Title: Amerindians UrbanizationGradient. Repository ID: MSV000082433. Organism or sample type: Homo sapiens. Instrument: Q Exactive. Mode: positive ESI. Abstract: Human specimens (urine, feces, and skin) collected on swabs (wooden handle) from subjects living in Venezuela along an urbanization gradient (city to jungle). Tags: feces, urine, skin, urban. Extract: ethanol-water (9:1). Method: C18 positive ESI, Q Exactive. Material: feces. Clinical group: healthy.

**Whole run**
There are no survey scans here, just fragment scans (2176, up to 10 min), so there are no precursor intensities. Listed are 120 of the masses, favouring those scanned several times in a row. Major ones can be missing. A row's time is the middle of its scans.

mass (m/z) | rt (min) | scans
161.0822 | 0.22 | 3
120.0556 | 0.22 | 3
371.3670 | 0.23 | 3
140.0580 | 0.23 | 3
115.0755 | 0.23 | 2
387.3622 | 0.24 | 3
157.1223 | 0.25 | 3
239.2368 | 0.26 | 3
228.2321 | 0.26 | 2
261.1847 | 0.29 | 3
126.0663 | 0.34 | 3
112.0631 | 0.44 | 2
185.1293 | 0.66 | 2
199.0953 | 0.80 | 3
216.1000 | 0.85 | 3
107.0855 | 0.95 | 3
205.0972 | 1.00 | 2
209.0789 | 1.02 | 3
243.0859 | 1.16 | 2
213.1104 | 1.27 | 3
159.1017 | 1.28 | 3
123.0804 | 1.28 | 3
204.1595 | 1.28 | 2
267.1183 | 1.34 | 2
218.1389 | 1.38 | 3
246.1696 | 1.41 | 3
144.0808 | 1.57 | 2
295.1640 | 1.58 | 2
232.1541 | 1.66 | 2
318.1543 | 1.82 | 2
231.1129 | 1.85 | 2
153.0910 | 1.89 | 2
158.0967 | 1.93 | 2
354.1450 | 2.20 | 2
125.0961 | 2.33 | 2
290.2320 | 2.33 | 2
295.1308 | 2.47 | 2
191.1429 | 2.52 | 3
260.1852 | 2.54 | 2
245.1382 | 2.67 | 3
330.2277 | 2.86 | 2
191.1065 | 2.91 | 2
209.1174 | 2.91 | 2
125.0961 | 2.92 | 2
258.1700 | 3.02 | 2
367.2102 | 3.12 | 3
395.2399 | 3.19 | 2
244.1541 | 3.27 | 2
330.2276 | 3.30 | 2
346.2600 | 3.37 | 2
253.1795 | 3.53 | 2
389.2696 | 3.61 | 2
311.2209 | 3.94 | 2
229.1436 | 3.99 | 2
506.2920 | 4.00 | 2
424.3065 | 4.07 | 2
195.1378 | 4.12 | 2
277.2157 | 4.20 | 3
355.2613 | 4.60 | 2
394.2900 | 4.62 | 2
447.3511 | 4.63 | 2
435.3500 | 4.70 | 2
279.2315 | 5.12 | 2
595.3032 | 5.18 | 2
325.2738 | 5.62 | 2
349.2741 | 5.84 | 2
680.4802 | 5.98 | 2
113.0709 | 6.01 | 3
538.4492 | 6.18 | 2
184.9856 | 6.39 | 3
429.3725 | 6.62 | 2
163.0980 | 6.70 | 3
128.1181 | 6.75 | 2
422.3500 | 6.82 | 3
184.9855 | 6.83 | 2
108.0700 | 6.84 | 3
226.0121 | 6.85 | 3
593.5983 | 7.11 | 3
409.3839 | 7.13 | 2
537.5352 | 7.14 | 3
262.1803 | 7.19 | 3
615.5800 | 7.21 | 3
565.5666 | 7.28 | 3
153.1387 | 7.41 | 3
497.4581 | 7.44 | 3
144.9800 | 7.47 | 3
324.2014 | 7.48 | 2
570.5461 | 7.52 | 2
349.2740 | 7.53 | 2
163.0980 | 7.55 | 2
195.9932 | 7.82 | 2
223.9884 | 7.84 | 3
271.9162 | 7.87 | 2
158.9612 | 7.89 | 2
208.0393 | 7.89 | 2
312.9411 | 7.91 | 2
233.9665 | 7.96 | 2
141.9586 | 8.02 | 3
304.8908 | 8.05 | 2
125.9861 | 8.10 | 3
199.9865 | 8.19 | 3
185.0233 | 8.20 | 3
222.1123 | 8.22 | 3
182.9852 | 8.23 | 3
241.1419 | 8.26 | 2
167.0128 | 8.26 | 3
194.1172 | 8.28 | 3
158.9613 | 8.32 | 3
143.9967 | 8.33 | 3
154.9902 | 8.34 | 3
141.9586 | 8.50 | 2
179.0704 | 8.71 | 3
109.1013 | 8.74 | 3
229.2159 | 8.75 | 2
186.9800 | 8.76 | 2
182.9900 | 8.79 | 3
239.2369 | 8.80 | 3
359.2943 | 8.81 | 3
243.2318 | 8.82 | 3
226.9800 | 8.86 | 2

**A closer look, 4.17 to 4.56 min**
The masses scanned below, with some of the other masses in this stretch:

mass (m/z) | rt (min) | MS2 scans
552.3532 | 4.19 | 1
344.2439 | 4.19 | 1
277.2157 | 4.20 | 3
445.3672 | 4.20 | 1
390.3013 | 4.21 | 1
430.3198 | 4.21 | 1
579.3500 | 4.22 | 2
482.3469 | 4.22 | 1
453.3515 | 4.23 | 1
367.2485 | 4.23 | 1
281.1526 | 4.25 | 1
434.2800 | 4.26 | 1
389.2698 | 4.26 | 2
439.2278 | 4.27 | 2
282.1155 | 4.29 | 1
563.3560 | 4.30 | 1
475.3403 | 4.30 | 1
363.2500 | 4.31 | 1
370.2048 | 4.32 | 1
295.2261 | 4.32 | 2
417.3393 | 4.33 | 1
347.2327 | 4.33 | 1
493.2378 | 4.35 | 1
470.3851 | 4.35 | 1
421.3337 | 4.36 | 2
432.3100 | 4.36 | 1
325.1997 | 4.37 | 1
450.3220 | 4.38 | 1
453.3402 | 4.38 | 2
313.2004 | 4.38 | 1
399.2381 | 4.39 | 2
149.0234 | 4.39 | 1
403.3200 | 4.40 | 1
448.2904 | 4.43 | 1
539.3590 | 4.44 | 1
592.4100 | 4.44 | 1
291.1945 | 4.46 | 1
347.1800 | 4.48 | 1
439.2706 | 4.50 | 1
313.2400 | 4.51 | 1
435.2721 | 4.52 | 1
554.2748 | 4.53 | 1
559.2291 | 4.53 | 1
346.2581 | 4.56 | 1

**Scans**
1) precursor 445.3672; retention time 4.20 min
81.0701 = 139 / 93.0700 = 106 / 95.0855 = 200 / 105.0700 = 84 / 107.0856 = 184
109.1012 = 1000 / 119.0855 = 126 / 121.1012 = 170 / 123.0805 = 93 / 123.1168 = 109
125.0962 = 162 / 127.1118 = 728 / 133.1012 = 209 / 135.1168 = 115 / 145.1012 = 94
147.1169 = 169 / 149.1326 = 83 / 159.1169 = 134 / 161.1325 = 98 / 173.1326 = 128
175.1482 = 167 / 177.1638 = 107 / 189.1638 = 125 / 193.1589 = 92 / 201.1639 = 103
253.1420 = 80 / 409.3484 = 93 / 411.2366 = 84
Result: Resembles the [M+H]+ spectrum of Dipterocarpol (CC(C)=CCCC(C)(O)C1CCC2(C)C1CCC1C3(C)CCC(=O)C(C)(C)C3CCC12C, m/z 443.3884); the precursor differs by +O -CH2. Formula C29H48O3, [M+H]+. The formula is firmer than the structure.
Peak assignments: 409.3484: C29H45O+ (2 H2O lost); 201.1639: C15H21+; 193.1589: C13H21O+; 189.1638: C14H21+; 177.1638: C13H21+; 175.1482: C13H19+; 173.1326: C13H17+; 161.1325: C12H17+; 159.1169: C12H15+; 149.1326: C11H17+; 147.1169: C11H15+; 145.1012: C11H13+; 127.1118: C8H15O+; 123.1168: C9H15+; 123.0805: C8H11O+; 119.0855: C9H11+; 109.1012: C8H13+; 107.0856: C8H11+; 105.0700: C8H9+; 95.0855: C7H11+; 93.0700: C7H9+; 81.0701: C6H9+

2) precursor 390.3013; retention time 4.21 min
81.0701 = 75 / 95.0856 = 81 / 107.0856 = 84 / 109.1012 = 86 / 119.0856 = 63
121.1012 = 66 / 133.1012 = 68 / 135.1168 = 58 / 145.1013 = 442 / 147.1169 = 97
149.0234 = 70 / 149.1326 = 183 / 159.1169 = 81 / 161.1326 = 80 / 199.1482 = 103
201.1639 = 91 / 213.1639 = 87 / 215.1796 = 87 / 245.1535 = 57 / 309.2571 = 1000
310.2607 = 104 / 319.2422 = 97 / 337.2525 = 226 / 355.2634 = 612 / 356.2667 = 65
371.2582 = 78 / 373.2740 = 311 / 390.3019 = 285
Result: The ion is C24H40NO3+. Confidence 0.98. Likely class: Steroids and steroid derivatives.
Peak assignments: 390.3019: precursor; 373.2740: C24H37O3+ (NH3 lost); 355.2634: C24H35O2+ (H2O + NH3 lost); 337.2525: C24H33O+ (2 H2O + NH3 lost); 319.2422: C24H31+; 309.2571: C23H33+; 245.1535: C16H21O2+; 215.1796: C16H23+; 213.1639: C16H21+; 201.1639: C15H21+; 199.1482: C15H19+; 161.1326: C12H17+; 159.1169: C12H15+; 149.1326: C11H17+; 149.0234: C8H5O3+; 147.1169: C11H15+; 145.1013: C11H13+; 119.0856: C9H11+; 109.1012: C8H13+; 107.0856: C8H11+; 95.0856: C7H11+; 81.0701: C6H9+
Candidates, with the chance of each: CC(CCC(=O)O)C1CCC2C3=CCC4CCCCC4(C)C3CC(=O)C21C as [M+NH4]+ (in silico), p=0.07; CC(CCC(=O)O)C1CCC2C3CCC4CC(N)CCC4(C)C3CC(=O)C12C as [M+H]+ (in silico), p=0.03; something else, p=0.90

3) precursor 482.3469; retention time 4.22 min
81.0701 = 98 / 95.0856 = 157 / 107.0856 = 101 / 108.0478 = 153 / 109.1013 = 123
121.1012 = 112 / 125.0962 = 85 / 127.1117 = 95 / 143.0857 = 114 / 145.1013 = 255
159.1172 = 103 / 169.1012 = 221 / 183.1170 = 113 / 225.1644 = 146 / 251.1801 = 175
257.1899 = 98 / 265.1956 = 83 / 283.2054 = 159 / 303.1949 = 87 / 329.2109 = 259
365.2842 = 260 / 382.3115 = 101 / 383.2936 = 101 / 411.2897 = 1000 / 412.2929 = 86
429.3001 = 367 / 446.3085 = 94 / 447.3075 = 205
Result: C27H48NO6+; most likely C27H44O6 as [M+NH4]+. No structure assigned. Confidence 0.92.
Peak assignments: 429.3001: C27H41O4+ (2 H2O + NH3 lost); 411.2897: C27H39O3+; 383.2936: C26H39O2+; 382.3115: C26H40NO+; 365.2842: C26H37O+; 265.1956: C20H25+; 257.1899: C18H25O+; 251.1801: C19H23+; 225.1644: C17H21+; 183.1170: C14H15+; 169.1012: C13H13+; 159.1172: C12H15+; 145.1013: C11H13+; 143.0857: C11H11+; 127.1117: C8H15O+; 109.1013: C8H13+; 107.0856: C8H11+; 95.0856: C7H11+; 81.0701: C6H9+
Candidates for C27H44O6 [M+NH4]+, with the chance of each: Ecdysone, CC(C(O)CCC(C)(C)O)C1CCC2(O)C3=CC(=O)C4CC(O)C(O)CC4(C)C3CCC12C, p=0.15; Ponasterone A, CC(C)CCC(O)C(C)(O)C1CCC2(O)C3=CC(=O)C4CC(O)C(O)CC4(C)C3CCC12C, p=0.08; CC(=CCCC(C)C1CCC2C3C(O)CC4CC(O)CC(O)C4(C)C3CC(O)C12C)C(=O)O, p=0.03; something else, p=0.74

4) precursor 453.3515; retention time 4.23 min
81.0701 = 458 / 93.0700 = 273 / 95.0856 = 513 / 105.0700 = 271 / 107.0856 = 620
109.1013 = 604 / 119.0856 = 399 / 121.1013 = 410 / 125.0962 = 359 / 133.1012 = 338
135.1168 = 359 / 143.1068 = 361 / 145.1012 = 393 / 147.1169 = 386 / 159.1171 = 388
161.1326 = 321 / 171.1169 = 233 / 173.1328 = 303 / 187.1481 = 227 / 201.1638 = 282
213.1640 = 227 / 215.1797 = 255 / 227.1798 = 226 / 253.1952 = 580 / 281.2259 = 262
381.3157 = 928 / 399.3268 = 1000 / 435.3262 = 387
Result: Fragments with one fitting formula: 173.1328 C13H17+, 171.1169 C13H15+, 161.1326 C12H17+, 159.1171 C12H15+, 147.1169 C11H15+, 145.1012 C11H13+, 119.0856 C9H11+, 109.1013 C8H13+, 107.0856 C8H11+, 105.0700 C8H9+, 95.0856 C7H11+, 93.0700 C7H9+, 81.0701 C6H9+.

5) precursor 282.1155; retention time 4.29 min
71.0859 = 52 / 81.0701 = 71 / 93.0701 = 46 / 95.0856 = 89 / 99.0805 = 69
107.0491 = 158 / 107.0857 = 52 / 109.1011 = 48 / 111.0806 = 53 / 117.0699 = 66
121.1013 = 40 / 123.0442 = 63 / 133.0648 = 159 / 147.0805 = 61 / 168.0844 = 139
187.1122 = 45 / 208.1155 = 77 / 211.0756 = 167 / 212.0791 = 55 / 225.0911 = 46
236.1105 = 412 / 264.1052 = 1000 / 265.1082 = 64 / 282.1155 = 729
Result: C14H20NO3S+; most likely C14H19NO3S as [M+H]+. No structure assigned. Confidence 0.80.
Peak assignments: 282.1155: precursor; 264.1052: C14H18NO2S+ (H2O lost); 236.1105: C13H18NOS+ (CH2O2 lost); 208.1155: C12H18NS+ (C2H2O3 lost); 187.1122: C13H15O+ (CH5NO2S lost); 168.0844: C9H14NS+; 147.0805: C10H11O+; 133.0648: C9H9O+; 123.0442: C7H7O2+; 117.0699: C9H9+; 111.0806: C7H11O+; 109.1011: C8H13+; 107.0857: C8H11+; 107.0491: C7H7O+; 99.0805: C6H11O+; 95.0856: C7H11+; 93.0701: C7H9+; 81.0701: C6H9+; 71.0859: C5H11+

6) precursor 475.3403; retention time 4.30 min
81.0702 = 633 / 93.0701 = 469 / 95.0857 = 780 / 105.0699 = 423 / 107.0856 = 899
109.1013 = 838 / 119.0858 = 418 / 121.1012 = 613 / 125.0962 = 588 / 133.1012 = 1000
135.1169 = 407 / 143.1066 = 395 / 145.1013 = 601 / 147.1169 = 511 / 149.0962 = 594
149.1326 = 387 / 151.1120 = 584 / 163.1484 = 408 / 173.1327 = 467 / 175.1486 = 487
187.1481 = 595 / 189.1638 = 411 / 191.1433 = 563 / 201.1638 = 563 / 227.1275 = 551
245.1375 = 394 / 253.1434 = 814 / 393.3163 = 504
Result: C27H48NaO5+; most likely C27H48O5 as [M+Na]+. No structure assigned. Confidence 0.88. Likely class: Steroids and steroid derivatives. Another ion of the same compound would help confirm this.
Peak assignments: 253.1434: C14H21O4+; 227.1275: C12H19O4+; 201.1638: C15H21+; 191.1433: C13H19O+; 189.1638: C14H21+; 187.1481: C14H19+; 175.1486: C13H19+; 173.1327: C13H17+; 163.1484: C12H19+; 151.1120: C10H15O+; 149.1326: C11H17+; 149.0962: C10H13O+; 147.1169: C11H15+; 145.1013: C11H13+; 143.1066: C8H15O2+; 119.0858: C9H11+; 109.1013: C8H13+; 107.0856: C8H11+; 105.0699: C8H9+; 95.0857: C7H11+; 93.0701: C7H9+; 81.0702: C6H9+

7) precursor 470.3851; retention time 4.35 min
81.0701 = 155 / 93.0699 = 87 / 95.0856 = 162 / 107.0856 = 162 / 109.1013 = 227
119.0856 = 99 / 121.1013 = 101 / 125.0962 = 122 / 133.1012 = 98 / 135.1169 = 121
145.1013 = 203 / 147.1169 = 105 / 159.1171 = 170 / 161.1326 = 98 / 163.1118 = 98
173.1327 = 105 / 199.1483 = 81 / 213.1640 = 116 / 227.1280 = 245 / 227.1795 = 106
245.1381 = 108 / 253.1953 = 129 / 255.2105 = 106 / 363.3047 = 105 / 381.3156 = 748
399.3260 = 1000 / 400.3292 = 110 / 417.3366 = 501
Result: Comes out with scan 6, and the two masses fit one molecule, C27H48O5, as [M+Na]+ there and [M+NH4]+ here. That would make the ion C27H52NO5+.
Peak assignments: 417.3366: C27H45O3+ (2 H2O + NH3 lost); 399.3260: C27H43O2+; 381.3156: C27H41O+; 255.2105: C19H27+; 253.1953: C19H25+; 227.1795: C17H23+; 213.1640: C16H21+; 199.1483: C15H19+; 173.1327: C13H17+; 161.1326: C12H17+; 159.1171: C12H15+; 147.1169: C11H15+; 145.1013: C11H13+; 119.0856: C9H11+; 109.1013: C8H13+; 107.0856: C8H11+; 95.0856: C7H11+; 93.0699: C7H9+; 81.0701: C6H9+

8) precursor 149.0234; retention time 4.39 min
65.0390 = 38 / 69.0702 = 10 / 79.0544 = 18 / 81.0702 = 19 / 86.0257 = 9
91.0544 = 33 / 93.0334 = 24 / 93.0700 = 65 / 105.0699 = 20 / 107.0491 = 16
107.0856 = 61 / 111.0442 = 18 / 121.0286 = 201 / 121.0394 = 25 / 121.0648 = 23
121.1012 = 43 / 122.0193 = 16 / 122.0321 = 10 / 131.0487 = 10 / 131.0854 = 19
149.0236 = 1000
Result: The ion is C8H5O3+. Confidence 1.00.
Peak assignments: 149.0236: precursor; 121.0286: C7H5O2+ (CO lost); 93.0334: C6H5O+ (C2O2 lost); 65.0390: C5H5+ (C3O3 lost)

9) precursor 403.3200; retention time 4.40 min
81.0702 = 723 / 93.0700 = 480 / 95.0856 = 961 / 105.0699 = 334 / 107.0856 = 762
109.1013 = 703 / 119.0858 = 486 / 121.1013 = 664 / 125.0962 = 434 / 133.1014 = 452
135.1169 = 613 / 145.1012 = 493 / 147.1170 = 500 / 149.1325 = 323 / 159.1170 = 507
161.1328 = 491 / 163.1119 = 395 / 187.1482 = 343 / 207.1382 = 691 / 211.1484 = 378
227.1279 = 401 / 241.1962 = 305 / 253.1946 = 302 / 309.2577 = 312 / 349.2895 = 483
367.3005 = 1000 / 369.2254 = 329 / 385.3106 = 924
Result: Level 3: related to the [M+H-2H2O]+ ion of Muricholic acid, CC(CCC(=O)O)C1CCC2C3C(O)C(O)C4CC(O)CCC4(C)C3CCC12C, with +C2H6 (+30.0470 Da). That gives C26H43O3+. The formula is firmer than the structure.
Peak assignments: 385.3106: C26H41O2+ (H2O lost); 367.3005: C26H39O+ (2 H2O lost); 349.2895: C26H37+ (3 H2O lost); 241.1962: C18H25+; 207.1382: C13H19O2+; 187.1482: C14H19+; 163.1119: C11H15O+; 161.1328: C12H17+; 159.1170: C12H15+; 149.1325: C11H17+; 147.1170: C11H15+; 145.1012: C11H13+; 119.0858: C9H11+; 109.1013: C8H13+; 107.0856: C8H11+; 105.0699: C8H9+; 95.0856: C7H11+; 93.0700: C7H9+; 81.0702: C6H9+

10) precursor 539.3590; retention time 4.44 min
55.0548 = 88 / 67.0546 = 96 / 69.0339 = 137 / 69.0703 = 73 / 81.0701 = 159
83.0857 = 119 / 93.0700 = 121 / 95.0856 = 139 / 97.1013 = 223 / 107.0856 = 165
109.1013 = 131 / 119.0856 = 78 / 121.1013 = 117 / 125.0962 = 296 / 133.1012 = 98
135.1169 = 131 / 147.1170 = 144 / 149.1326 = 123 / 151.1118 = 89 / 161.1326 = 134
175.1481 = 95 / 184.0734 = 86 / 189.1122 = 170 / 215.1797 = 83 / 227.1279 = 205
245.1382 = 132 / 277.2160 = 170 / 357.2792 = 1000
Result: Best ion formula, uncertain: C30H51O8+. This scan alone may not settle the call. Confidence 0.84.
Peak assignments: 357.2792: C24H37O2+; 277.2160: C18H29O2+; 245.1382: C12H21O5+; 227.1279: C12H19O4+; 215.1797: C16H23+; 189.1122: C9H17O4+; 175.1481: C13H19+; 161.1326: C12H17+; 151.1118: C10H15O+; 149.1326: C11H17+; 147.1170: C11H15+; 119.0856: C9H11+; 109.1013: C8H13+; 107.0856: C8H11+; 97.1013: C7H13+; 95.0856: C7H11+; 93.0700: C7H9+; 83.0857: C6H11+; 81.0701: C6H9+; 69.0703: C5H9+; 69.0339: C4H5O+; 67.0546: C5H7+; 55.0548: C4H7+

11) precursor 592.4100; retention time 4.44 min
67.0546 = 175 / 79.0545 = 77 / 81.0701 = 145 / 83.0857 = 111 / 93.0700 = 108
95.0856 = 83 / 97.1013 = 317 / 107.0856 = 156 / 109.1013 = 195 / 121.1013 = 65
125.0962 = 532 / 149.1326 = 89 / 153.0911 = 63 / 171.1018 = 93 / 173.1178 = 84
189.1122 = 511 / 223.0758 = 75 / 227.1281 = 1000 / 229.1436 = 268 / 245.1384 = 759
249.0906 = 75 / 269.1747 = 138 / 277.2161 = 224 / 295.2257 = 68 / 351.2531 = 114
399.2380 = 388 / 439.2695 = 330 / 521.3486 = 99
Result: Fragments with one fitting formula: 149.1326 C11H17+, 109.1013 C8H13+, 107.0856 C8H11+, 97.1013 C7H13+, 95.0856 C7H11+, 93.0700 C7H9+, 83.0857 C6H11+, 81.0701 C6H9+, 79.0545 C6H7+, 67.0546 C5H7+.

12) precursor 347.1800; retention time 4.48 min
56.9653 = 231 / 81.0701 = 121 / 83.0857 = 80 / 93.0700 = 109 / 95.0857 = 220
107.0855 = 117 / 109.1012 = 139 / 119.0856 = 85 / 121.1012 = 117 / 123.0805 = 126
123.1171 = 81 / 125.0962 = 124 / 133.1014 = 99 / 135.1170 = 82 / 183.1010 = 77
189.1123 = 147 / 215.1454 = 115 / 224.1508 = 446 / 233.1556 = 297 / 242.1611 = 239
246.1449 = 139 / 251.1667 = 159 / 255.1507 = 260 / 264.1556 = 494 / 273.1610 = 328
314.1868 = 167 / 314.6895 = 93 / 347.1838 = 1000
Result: Fragments with one fitting formula: 123.1171 C9H15+, 119.0856 C9H11+, 109.1012 C8H13+, 107.0855 C8H11+, 95.0857 C7H11+, 93.0700 C7H9+, 83.0857 C6H11+, 81.0701 C6H9+.

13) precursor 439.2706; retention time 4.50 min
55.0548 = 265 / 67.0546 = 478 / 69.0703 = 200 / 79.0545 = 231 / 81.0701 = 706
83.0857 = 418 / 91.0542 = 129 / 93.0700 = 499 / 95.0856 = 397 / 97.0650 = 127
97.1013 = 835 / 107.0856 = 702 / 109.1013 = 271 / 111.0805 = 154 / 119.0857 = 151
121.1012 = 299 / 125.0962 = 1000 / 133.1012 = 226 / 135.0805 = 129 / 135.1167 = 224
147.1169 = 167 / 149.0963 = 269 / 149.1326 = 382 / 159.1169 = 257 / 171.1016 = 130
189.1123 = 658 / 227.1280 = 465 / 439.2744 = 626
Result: Tentative formulas, best first: C24H39O7+ 0.33. Fragments with one fitting formula: 159.1169 C12H15+, 149.1326 C11H17+, 147.1169 C11H15+, 119.0857 C9H11+, 109.1013 C8H13+, 107.0856 C8H11+, 97.1013 C7H13+, 95.0856 C7H11+, 93.0700 C7H9+, 91.0542 C7H7+, 83.0857 C6H11+, 81.0701 C6H9+, 79.0545 C6H7+, 69.0703 C5H9+, 67.0546 C5H7+, 55.0548 C4H7+.

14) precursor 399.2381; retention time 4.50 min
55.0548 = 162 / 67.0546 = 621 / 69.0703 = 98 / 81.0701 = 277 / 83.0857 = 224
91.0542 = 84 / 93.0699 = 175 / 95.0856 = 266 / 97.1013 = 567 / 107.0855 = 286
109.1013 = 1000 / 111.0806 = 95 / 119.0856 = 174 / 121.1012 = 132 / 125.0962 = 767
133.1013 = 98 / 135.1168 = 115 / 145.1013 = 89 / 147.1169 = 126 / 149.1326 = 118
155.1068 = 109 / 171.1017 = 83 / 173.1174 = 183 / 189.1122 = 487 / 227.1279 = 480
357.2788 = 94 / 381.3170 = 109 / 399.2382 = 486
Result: Best ion formula, uncertain: C21H35O7+. This scan alone may not settle the call. Confidence 0.76.
Peak assignments: 399.2382: precursor; 227.1279: C12H19O4+; 189.1122: C9H17O4+; 173.1174: C9H17O3+; 171.1017: C9H15O3+; 155.1068: C9H15O2+; 149.1326: C11H17+; 147.1169: C11H15+; 145.1013: C11H13+; 119.0856: C9H11+; 111.0806: C7H11O+; 109.1013: C8H13+; 107.0855: C8H11+; 97.1013: C7H13+; 95.0856: C7H11+; 93.0699: C7H9+; 91.0542: C7H7+; 83.0857: C6H11+; 81.0701: C6H9+; 69.0703: C5H9+; 67.0546: C5H7+; 55.0548: C4H7+

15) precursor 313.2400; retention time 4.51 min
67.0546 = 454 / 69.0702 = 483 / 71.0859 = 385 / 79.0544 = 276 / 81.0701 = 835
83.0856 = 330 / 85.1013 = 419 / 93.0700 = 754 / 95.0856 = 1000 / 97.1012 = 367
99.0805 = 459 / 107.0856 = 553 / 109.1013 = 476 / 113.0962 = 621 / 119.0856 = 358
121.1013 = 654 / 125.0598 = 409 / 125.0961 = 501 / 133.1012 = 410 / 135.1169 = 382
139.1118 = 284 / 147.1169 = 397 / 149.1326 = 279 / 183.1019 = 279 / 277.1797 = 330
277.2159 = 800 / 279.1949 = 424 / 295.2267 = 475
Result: Fragments with one fitting formula: 149.1326 C11H17+, 109.1013 C8H13+, 107.0856 C8H11+, 97.1012 C7H13+, 95.0856 C7H11+, 93.0700 C7H9+, 85.1013 C6H13+, 83.0856 C6H11+, 81.0701 C6H9+, 79.0544 C6H7+, 71.0859 C5H11+, 69.0702 C5H9+, 67.0546 C5H7+.

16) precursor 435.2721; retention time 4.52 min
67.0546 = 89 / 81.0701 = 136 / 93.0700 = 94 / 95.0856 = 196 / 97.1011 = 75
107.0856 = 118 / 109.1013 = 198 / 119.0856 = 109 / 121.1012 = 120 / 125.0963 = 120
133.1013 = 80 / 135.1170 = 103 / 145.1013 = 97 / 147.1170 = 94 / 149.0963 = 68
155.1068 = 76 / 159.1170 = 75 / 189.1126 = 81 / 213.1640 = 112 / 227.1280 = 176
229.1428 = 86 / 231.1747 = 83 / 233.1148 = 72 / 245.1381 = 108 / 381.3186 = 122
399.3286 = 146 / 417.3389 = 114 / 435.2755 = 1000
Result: The ion is C25H39O6+. This scan alone may not settle the call. Confidence 0.94.
Peak assignments: 435.2755: precursor; 245.1381: C12H21O5+; 231.1747: C16H23O+; 229.1428: C12H21O4+; 227.1280: C12H19O4+; 213.1640: C16H21+; 189.1126: C9H17O4+; 159.1170: C12H15+; 155.1068: C9H15O2+; 149.0963: C10H13O+; 147.1170: C11H15+; 145.1013: C11H13+; 119.0856: C9H11+; 109.1013: C8H13+; 107.0856: C8H11+; 97.1011: C7H13+; 95.0856: C7H11+; 93.0700: C7H9+; 81.0701: C6H9+; 67.0546: C5H7+

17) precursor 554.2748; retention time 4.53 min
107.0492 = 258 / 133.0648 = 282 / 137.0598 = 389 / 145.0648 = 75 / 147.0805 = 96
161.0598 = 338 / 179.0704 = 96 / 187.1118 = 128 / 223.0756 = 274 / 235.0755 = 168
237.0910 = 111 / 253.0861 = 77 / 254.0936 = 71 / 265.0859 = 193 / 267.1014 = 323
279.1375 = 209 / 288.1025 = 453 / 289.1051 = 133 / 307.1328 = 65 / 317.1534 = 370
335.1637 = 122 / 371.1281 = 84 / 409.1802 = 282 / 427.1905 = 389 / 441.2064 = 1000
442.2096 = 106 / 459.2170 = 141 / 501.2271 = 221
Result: The ion is C31H40NO8+. Confidence 0.93.
Peak assignments: 501.2271: C31H33O6+ (2 H2O + NH3 lost); 459.2170: C29H31O5+; 441.2064: C29H29O4+; 427.1905: C28H27O4+; 409.1802: C28H25O3+; 335.1637: C22H23O3+; 317.1534: C22H21O2+; 307.1328: C20H19O3+; 288.1025: C19H14NO2+; 279.1375: C19H19O2+; 267.1014: C17H15O3+; 265.0859: C17H13O3+; 253.0861: C16H13O3+; 237.0910: C16H13O2+; 235.0755: C16H11O2+; 223.0756: C15H11O2+; 187.1118: C13H15O+; 179.0704: C10H11O3+; 161.0598: C10H9O2+; 147.0805: C10H11O+; 145.0648: C10H9O+; 137.0598: C8H9O2+; 133.0648: C9H9O+; 107.0492: C7H7O+

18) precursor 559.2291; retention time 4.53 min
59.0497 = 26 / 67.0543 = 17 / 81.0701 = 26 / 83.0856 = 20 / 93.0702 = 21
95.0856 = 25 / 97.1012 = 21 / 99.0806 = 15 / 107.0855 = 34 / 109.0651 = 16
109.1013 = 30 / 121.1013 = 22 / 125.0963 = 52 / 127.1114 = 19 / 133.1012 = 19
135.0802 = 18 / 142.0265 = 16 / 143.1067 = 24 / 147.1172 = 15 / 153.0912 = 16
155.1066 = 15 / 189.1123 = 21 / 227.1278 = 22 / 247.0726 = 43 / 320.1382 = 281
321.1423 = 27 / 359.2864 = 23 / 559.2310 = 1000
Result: C31H36NaO8+; most likely C31H36O8 as [M+Na]+. No structure assigned. Another ion of the same compound would help confirm this. Confidence 0.87.
Peak assignments: 559.2310: precursor; 320.1382: C19H21NaO3+•; 247.0726: C15H12NaO2+; 227.1278: C12H19O4+; 189.1123: C9H17O4+; 155.1066: C9H15O2+; 153.0912: C9H13O2+; 147.1172: C11H15+; 143.1067: C8H15O2+; 135.0802: C9H11O+; 127.1114: C8H15O+; 109.1013: C8H13+; 109.0651: C7H9O+; 107.0855: C8H11+; 99.0806: C6H11O+; 97.1012: C7H13+; 95.0856: C7H11+; 93.0702: C7H9+; 83.0856: C6H11+; 81.0701: C6H9+; 67.0543: C5H7+; 59.0497: C3H7O+

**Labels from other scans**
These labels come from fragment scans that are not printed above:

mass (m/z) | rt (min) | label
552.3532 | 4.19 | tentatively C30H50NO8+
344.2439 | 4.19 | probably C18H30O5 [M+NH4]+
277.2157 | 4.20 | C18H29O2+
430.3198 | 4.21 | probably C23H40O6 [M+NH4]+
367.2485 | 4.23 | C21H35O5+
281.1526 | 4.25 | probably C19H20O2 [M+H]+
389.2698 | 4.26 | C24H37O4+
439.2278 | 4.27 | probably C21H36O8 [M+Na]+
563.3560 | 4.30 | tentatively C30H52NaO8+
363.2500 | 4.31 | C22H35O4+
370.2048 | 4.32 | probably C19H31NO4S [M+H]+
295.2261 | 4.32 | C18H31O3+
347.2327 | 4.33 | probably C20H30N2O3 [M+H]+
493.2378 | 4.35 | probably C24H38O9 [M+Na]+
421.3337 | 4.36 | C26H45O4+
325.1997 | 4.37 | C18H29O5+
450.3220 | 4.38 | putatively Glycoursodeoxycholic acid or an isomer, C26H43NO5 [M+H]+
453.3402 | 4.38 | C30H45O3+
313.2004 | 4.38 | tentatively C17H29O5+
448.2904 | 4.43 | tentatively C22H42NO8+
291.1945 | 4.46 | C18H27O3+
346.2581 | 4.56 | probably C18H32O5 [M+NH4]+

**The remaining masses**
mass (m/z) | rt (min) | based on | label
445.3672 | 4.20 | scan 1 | probably C29H48O3 [M+H]+
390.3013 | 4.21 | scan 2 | C24H40NO3+
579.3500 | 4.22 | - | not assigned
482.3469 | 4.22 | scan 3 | probably C27H44O6 [M+NH4]+
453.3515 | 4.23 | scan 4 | not assigned
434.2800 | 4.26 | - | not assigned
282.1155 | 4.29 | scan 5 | probably C14H19NO3S [M+H]+
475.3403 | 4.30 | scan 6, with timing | probably [M+Na]+ of the molecule that gives 470.3851 (C27H48O5)
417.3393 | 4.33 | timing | probably [M+H-2H2O]+ of the molecule that gives 470.3851 (C27H48O5)
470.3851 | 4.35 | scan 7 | probably C27H48O5 [M+NH4]+
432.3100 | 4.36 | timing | probably [M+H-H2O]+ of the molecule that gives 450.3220 (putatively Glycoursodeoxycholic acid or an isomer)
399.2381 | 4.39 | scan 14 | tentatively C21H35O7+
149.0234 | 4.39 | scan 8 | C8H5O3+
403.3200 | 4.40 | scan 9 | C26H43O3+
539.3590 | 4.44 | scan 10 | tentatively C30H51O8+
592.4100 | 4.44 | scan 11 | not assigned
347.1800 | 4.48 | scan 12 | not assigned
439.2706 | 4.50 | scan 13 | not assigned
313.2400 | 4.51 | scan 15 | not assigned
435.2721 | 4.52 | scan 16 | probably C25H39O6+
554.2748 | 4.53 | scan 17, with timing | probably [M+NH4]+ of the molecule that gives 559.2291 (C31H36O8)
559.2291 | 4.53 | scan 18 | probably C31H36O8 [M+Na]+

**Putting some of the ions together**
- At 4.35 min, 3 masses probably come from one molecule, C27H48O5: 470.3851 [M+NH4]+, 475.3403 [M+Na]+ and 417.3393 [M+H-2H2O]+.
- At 4.38 min, 2 masses probably come from one molecule, putatively Glycoursodeoxycholic acid or an isomer (C26H43NO5): 450.3220 [M+H]+ and 432.3100 [M+H-H2O]+.
- At 4.53 min, 2 masses probably come from one molecule, C31H36O8: 559.2291 [M+Na]+ and 554.2748 [M+NH4]+.